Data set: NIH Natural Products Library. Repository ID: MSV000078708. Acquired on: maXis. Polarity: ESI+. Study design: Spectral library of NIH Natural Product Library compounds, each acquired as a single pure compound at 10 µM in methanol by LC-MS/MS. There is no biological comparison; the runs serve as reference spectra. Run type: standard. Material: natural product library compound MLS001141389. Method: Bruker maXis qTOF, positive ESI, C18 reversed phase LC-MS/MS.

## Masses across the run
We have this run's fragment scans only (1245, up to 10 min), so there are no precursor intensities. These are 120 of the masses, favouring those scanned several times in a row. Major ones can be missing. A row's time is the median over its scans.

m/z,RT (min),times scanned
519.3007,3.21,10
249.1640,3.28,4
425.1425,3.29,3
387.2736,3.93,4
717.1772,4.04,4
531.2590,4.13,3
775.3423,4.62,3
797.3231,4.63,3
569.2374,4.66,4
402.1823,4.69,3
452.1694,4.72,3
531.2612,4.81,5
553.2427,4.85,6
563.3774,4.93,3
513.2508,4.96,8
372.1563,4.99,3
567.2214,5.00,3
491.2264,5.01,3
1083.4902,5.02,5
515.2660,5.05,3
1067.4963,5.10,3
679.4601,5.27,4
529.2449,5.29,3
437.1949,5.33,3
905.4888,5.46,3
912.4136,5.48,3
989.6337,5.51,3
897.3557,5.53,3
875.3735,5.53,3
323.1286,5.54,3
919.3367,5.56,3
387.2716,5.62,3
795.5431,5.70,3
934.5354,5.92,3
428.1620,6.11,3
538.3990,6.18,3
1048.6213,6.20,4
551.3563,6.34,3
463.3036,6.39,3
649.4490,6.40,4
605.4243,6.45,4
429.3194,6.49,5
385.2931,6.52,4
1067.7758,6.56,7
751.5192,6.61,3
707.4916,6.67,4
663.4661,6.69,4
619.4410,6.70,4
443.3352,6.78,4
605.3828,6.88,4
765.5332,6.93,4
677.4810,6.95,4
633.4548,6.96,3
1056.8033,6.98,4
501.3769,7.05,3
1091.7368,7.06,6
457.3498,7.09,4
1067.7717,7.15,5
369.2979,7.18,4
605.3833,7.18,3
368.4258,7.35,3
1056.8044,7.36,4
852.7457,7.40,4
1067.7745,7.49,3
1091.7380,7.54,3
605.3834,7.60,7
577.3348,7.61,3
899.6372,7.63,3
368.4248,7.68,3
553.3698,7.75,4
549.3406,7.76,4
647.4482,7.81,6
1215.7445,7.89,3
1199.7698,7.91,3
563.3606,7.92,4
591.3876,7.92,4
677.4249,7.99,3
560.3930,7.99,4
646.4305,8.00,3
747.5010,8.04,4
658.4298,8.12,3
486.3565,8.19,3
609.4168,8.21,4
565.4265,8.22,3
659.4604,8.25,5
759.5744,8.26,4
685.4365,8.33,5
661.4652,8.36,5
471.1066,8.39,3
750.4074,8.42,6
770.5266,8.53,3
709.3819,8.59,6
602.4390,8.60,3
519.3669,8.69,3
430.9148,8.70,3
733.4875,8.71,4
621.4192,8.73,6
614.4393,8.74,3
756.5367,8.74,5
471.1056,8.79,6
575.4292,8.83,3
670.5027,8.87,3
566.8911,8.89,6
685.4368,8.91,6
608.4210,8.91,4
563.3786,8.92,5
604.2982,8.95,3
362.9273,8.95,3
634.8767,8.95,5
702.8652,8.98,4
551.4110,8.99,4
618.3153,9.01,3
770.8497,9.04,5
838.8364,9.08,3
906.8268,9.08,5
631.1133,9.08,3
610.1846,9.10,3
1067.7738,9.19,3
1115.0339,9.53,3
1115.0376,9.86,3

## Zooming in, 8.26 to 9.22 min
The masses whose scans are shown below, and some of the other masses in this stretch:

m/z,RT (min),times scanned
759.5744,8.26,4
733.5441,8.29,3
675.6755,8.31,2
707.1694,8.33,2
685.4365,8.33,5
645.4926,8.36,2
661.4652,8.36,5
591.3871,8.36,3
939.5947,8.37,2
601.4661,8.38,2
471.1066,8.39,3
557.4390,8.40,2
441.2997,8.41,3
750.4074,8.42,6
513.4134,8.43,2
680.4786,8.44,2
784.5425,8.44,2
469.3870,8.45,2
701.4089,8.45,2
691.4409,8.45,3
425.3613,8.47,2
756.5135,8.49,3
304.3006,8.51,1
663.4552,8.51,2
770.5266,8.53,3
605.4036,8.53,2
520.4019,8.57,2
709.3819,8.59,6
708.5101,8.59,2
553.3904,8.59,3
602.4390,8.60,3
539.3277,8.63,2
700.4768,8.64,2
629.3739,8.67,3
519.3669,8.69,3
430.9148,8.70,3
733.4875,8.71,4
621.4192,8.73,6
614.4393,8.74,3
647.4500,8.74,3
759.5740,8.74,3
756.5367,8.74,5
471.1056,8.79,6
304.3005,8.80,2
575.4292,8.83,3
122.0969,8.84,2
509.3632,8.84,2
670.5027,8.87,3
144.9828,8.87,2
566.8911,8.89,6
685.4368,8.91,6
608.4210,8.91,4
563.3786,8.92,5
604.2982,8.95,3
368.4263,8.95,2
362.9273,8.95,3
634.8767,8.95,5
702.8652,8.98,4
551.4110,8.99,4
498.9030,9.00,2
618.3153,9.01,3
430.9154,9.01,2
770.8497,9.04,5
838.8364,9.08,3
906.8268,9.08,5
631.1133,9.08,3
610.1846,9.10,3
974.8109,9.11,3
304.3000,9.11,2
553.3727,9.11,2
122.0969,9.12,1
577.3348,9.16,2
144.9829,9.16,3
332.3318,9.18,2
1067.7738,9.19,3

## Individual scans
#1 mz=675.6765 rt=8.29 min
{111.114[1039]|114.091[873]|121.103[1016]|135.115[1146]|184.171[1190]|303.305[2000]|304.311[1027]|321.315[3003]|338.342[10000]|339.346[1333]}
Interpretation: Composition C44H87N2O2+; not identified further. Estimated probability 0.99. Likely class: Fatty Acyls.
Peak assignments: 114.091 C6H12NO+ | 121.103 C9H13+ | 135.115 C10H15+ | 184.171 C11H22NO+ | 321.315 C22H41O+ | 338.342 C22H44NO+

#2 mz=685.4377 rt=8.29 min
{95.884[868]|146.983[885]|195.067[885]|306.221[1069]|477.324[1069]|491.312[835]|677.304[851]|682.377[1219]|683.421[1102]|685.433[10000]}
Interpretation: Best ion formula, uncertain: C42H63NaO4P+. Another ion of the same compound would help confirm this.

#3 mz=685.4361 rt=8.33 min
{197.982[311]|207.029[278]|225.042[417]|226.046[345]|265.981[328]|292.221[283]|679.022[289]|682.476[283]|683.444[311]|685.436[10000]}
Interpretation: Composition C42H63NaO4P+; not identified further. Another ion of the same compound would help confirm this.

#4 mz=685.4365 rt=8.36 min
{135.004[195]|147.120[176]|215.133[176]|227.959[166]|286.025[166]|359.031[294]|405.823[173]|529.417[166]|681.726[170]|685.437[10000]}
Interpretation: Composition C42H63NaO4P+; not identified further. Another ion of the same compound would help confirm this.

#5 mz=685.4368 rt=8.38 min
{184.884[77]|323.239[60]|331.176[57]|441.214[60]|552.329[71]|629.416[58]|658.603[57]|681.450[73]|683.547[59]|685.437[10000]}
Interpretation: Composition C42H63NaO4P+; not identified further. Another ion of the same compound would help confirm this.

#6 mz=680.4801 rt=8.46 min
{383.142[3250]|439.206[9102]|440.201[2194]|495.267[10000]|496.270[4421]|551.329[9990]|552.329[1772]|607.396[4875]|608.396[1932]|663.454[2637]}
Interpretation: Composition C42H67NO4P+; not identified further. Estimated probability 0.94. Likely class: Organic phosphoric acids and derivatives.
Peak assignments: 383.142 C22H24O4P+ | 439.206 C26H32O4P+ | 440.201 C25H31NO4P+ | 495.267 C30H40O4P+ | 551.329 C34H48O4P+ | 552.329 C33H47NO4P+ | 607.396 C38H56O4P+ | 663.454 C42H64O4P+

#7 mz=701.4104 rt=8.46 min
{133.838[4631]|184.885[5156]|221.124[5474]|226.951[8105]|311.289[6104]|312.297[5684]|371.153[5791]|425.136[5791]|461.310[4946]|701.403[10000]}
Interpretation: Best ion formula, uncertain: C42H63KO4P+. Another ion of the same compound would help confirm this.

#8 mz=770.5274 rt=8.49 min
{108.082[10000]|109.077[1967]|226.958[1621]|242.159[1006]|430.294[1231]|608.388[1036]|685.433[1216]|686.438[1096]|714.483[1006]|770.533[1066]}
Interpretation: Small ions: 109.077 C6H9N2+, 108.082 C7H10N+. Formula: undetermined. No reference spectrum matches.

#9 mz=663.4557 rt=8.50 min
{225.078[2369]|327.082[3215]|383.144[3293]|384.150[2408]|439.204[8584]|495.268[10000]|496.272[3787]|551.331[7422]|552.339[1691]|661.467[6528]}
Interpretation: Best ion formula, uncertain: C42H64O4P+. Estimated probability 0.89. Likely class: Organic phosphoric acids and derivatives.
Peak assignments: 383.144 C22H24O4P+ | 439.204 C26H32O4P+ | 495.268 C30H40O4P+ | 551.331 C34H48O4P+

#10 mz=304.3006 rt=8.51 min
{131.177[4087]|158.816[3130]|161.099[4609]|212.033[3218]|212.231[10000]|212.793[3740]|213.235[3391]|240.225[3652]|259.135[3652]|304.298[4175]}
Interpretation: Best ion formula, uncertain: C21H38N+. A better scan would help confirm this. Much of the strong signal is not assigned to this ion.

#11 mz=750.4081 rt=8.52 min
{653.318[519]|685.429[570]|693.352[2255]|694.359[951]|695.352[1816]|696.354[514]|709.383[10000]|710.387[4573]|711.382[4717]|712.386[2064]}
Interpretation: Tentative formulas, best first: C39H60NO13+ 0.15. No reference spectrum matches.

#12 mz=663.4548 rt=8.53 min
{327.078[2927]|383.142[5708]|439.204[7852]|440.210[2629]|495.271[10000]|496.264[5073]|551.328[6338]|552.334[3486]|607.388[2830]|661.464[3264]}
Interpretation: C42H63O4P, [M+H]+: Tris(2,4-di-tert-butylphenyl)phosphate or an isomer (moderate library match). CC(C)(C)c1ccc(OP(=O)(Oc2ccc(C(C)(C)C)cc2C(C)(C)C)Oc2ccc(C(C)(C)C)cc2C(C)(C)C)c(C(C)(C)C)c1. (Organic acids and derivatives > Organic phosphoric acids and derivatives).
Peak assignments: 383.142 C22H24O4P+ | 439.204 C26H32O4P+ | 495.271 C30H40O4P+ | 551.328 C34H48O4P+ | 607.388 C38H56O4P+

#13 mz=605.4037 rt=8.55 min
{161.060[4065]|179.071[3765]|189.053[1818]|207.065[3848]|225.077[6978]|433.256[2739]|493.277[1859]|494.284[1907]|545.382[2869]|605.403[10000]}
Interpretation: Best ion formula, uncertain: C33H58NaO8+. Estimated probability 0.67.
Peak assignments: 161.060 C10H9O2+ | 179.071 C10H11O3+ | 225.077 C11H13O5+ | 433.256 C23H38NaO6+ | 493.277 C25H42NaO8+ | 545.382 C31H54NaO6+ | 605.403 C33H58NaO8+ (precursor)

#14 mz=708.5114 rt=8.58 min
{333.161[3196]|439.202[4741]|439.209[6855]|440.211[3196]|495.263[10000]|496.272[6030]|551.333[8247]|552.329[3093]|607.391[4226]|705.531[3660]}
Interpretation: Tentative formulas, best first: C37H75NO9P+ 0.09. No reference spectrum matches.

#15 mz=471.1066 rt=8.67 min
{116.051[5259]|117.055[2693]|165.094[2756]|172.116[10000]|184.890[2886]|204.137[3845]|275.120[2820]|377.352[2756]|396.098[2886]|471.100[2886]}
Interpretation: Tentative formulas, best first: C19H23N2O10S+ 0.16. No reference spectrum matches.

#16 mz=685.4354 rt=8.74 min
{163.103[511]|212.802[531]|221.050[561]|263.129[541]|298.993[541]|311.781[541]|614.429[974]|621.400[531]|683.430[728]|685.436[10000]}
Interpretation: Best ion formula, uncertain: C42H63NaO4P+. Another ion of the same compound would help confirm this.

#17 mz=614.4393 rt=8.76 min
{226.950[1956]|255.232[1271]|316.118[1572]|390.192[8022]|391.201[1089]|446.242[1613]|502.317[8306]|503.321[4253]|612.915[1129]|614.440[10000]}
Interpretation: Tentative formulas, best first: C30H65NO9P+ 0.13. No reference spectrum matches.

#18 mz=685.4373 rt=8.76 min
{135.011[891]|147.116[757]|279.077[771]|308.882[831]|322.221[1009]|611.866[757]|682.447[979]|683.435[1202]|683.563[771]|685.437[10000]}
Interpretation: Best ion formula, uncertain: C42H63NaO4P+. Another ion of the same compound would help confirm this.

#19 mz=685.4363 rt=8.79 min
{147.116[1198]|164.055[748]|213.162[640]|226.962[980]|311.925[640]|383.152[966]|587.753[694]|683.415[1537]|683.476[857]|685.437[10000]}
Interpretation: Best ion formula, uncertain: C42H63NaO4P+. Another ion of the same compound would help confirm this.

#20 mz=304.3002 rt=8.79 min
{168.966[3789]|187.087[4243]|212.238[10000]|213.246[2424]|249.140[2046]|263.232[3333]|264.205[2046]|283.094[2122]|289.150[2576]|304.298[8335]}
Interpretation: Best ion formula, uncertain: C21H38N+. Much of the strong signal is not assigned to this ion.

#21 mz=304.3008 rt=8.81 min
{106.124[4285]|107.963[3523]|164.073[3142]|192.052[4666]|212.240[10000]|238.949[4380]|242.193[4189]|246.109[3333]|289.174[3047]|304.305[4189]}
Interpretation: Best ion formula, uncertain: C21H38N+. A better scan would help confirm this. Much of the strong signal is not assigned to this ion.

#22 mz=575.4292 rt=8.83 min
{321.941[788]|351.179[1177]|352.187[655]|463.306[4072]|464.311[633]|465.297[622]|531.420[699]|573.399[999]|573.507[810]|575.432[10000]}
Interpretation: Tentative formulas, best first: C35H59O6+ 0.10. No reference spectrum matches.

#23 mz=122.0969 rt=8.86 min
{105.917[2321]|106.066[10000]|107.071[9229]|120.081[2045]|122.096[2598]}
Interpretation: Tentatively N,N-Dimethylaniline, CN(C)c1ccccc1 (C8H11N, [M+H]+). Estimated probability 0.58. Likely class: Pyridines and derivatives.
Possible structures for C8H11N [M+H]+ (probability): N,N-Dimethylaniline, CN(C)c1ccccc1 0.58 | 2,4,6-Trimethylpyridine, Cc1cc(C)nc(C)c1 0.05 | something else 0.37
Peak assignments: 106.066 C7H8N+ | 122.096 C8H12N+ (precursor)

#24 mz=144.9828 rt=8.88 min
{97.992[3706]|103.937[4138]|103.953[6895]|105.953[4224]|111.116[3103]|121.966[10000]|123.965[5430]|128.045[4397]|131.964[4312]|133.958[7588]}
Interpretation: Likely inorganic or metal-containing ion. Estimated probability 0.80.

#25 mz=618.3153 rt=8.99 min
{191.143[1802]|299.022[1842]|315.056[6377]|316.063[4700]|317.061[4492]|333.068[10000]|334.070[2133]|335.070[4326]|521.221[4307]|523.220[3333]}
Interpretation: Tentative formulas, best first: C29H48NO13+ 0.10. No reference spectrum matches.

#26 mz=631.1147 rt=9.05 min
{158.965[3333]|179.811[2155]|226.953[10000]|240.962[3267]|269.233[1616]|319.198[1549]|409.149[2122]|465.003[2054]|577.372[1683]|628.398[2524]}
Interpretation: Formula: undetermined. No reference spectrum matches.

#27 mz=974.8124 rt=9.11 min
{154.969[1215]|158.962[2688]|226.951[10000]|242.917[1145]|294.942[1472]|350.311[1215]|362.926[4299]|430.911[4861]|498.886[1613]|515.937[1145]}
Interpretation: Best ion formula, uncertain: C63H108NO6+. Much of the strong signal is not assigned to this ion.

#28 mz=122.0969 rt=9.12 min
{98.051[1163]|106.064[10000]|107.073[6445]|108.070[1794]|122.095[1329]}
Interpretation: Tentatively N,N-Dimethylaniline, CN(C)c1ccccc1 (C8H11N, [M+H]+). Estimated probability 0.66.
Possible structures for C8H11N [M+H]+ (probability): N,N-Dimethylaniline, CN(C)c1ccccc1 0.66 | something else 0.34
Peak assignments: 106.064 C7H8N+ | 122.095 C8H12N+ (precursor)

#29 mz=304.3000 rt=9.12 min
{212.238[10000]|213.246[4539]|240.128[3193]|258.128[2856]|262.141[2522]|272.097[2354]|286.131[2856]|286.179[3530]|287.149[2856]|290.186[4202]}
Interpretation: Composition C21H38N+; not identified further. Much of the strong signal is not assigned to this ion.

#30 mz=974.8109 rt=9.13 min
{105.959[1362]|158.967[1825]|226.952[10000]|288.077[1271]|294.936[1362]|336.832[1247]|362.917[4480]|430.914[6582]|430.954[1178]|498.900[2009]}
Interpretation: Best ion formula, uncertain: C63H108NO6+. Much of the strong signal is not assigned to this ion.

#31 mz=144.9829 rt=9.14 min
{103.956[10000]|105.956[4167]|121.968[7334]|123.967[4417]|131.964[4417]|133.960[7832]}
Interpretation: Likely inorganic or metal-containing ion. Estimated probability 0.80.

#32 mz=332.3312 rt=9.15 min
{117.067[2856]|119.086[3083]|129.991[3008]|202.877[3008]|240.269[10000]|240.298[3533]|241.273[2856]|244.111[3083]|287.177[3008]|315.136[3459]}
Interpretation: [M]+ of C23H42N; a weak lead is Benzyl-dimethyl-tetradecylammonium, CCCCCCCCCCCCCC[N+](C)(C)Cc1ccccc1 or something close to it. Much of the strong signal is not assigned to this ion.

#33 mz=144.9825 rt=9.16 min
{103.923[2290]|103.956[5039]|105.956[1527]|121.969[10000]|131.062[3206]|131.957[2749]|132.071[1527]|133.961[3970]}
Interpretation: Probably not a sample metabolite as such: iron adduct ion, FeC3H7NO2+. Estimated probability 0.95.

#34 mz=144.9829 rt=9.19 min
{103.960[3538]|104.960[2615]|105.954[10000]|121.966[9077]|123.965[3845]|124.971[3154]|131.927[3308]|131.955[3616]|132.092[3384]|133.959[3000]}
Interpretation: Best ion formula, uncertain: C5H2N2NaS+. Much of the strong signal is not assigned to this ion.

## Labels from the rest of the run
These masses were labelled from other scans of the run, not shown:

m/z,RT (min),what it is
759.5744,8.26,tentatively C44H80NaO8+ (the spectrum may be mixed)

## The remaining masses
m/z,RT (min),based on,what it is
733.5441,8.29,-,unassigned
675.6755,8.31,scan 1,C44H87N2O2+
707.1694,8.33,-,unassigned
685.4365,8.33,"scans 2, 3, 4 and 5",tentatively C42H63NaO4P+
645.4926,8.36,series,"probably a PEG-type polymer or detergent, in a series with steps of C2H4O"
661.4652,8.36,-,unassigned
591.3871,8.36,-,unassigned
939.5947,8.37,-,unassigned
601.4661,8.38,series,"probably a PEG-type polymer or detergent, in a series with steps of C2H4O"
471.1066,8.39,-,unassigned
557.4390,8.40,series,"probably a PEG-type polymer or detergent, in a series with steps of C2H4O"
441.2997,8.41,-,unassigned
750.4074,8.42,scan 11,unassigned
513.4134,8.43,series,"probably a PEG-type polymer or detergent, in a series with steps of C2H4O"
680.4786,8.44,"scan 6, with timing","probably [M+NH4]+ of the molecule that gives 663.4552 (tentatively Tris(2,4-di-tert-butylphenyl)phosphate or an isomer), usually a lab contaminant"
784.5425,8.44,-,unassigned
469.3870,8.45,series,"probably a PEG-type polymer or detergent, in a series with steps of C2H4O"
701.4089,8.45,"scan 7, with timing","probably [M+K]+ of the molecule that gives 663.4552 (tentatively Tris(2,4-di-tert-butylphenyl)phosphate or an isomer), usually a lab contaminant"
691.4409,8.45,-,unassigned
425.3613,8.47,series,"probably a PEG-type polymer or detergent, in a series with steps of C2H4O"
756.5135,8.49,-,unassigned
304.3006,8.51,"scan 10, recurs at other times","tentatively C21H38N+ (the spectrum may be mixed) (perhaps background, or a peak's tail)"
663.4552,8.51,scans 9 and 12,"tentatively Tris(2,4-di-tert-butylphenyl)phosphate or an isomer, C42H63O4P [M+H]+, usually a lab contaminant"
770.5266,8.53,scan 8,unassigned
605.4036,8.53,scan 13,tentatively C33H58NaO8+
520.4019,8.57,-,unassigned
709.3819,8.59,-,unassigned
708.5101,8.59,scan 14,unassigned
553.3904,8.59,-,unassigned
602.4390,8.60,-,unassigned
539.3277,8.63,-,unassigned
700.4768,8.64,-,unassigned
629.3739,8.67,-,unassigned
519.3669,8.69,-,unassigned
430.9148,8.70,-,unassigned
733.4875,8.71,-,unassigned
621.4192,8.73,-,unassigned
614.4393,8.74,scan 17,unassigned
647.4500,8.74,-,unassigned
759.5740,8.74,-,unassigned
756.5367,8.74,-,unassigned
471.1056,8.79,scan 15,unassigned
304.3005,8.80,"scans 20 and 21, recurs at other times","tentatively C21H38N+ (the spectrum may be mixed) (perhaps background, or a peak's tail)"
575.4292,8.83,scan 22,unassigned
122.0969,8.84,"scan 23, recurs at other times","tentatively N,N-Dimethylaniline, C8H11N [M+H]+, usually a lab contaminant (perhaps background, or a peak's tail)"
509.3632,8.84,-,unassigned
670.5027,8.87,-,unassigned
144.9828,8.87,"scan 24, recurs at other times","probably an inorganic or metal-containing ion (perhaps background, or a peak's tail)"
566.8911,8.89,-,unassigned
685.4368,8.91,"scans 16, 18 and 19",tentatively C42H63NaO4P+
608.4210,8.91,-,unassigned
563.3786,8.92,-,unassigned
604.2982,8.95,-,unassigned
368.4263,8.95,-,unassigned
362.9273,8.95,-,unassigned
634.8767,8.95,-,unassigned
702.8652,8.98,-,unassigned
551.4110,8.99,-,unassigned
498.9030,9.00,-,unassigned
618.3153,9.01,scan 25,unassigned
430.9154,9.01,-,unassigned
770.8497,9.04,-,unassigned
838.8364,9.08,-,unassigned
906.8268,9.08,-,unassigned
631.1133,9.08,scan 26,unassigned
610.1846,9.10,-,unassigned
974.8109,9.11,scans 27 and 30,tentatively C63H108NO6+ (the spectrum may be mixed)
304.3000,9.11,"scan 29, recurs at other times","probably C21H38N+ (the spectrum may be mixed) (perhaps background, or a peak's tail)"
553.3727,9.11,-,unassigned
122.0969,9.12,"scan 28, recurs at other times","tentatively N,N-Dimethylaniline, C8H11N [M+H]+, usually a lab contaminant (perhaps background, or a peak's tail)"
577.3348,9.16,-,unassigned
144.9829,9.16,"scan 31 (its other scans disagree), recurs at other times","probably an inorganic or metal-containing ion (perhaps background, or a peak's tail)"
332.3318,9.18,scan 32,"tentatively Benzyl-dimethyl-tetradecylammonium or an isomer, C23H42N [M]+ (the spectrum may be mixed), usually a lab contaminant"
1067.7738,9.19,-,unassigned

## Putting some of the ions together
- At 8.51 min, 3 masses probably come from one molecule, tentatively Tris(2,4-di-tert-butylphenyl)phosphate or an isomer (C42H63O4P), usually a lab contaminant: 663.4552 [M+H]+, 680.4786 [M+NH4]+ and 701.4089 [M+K]+.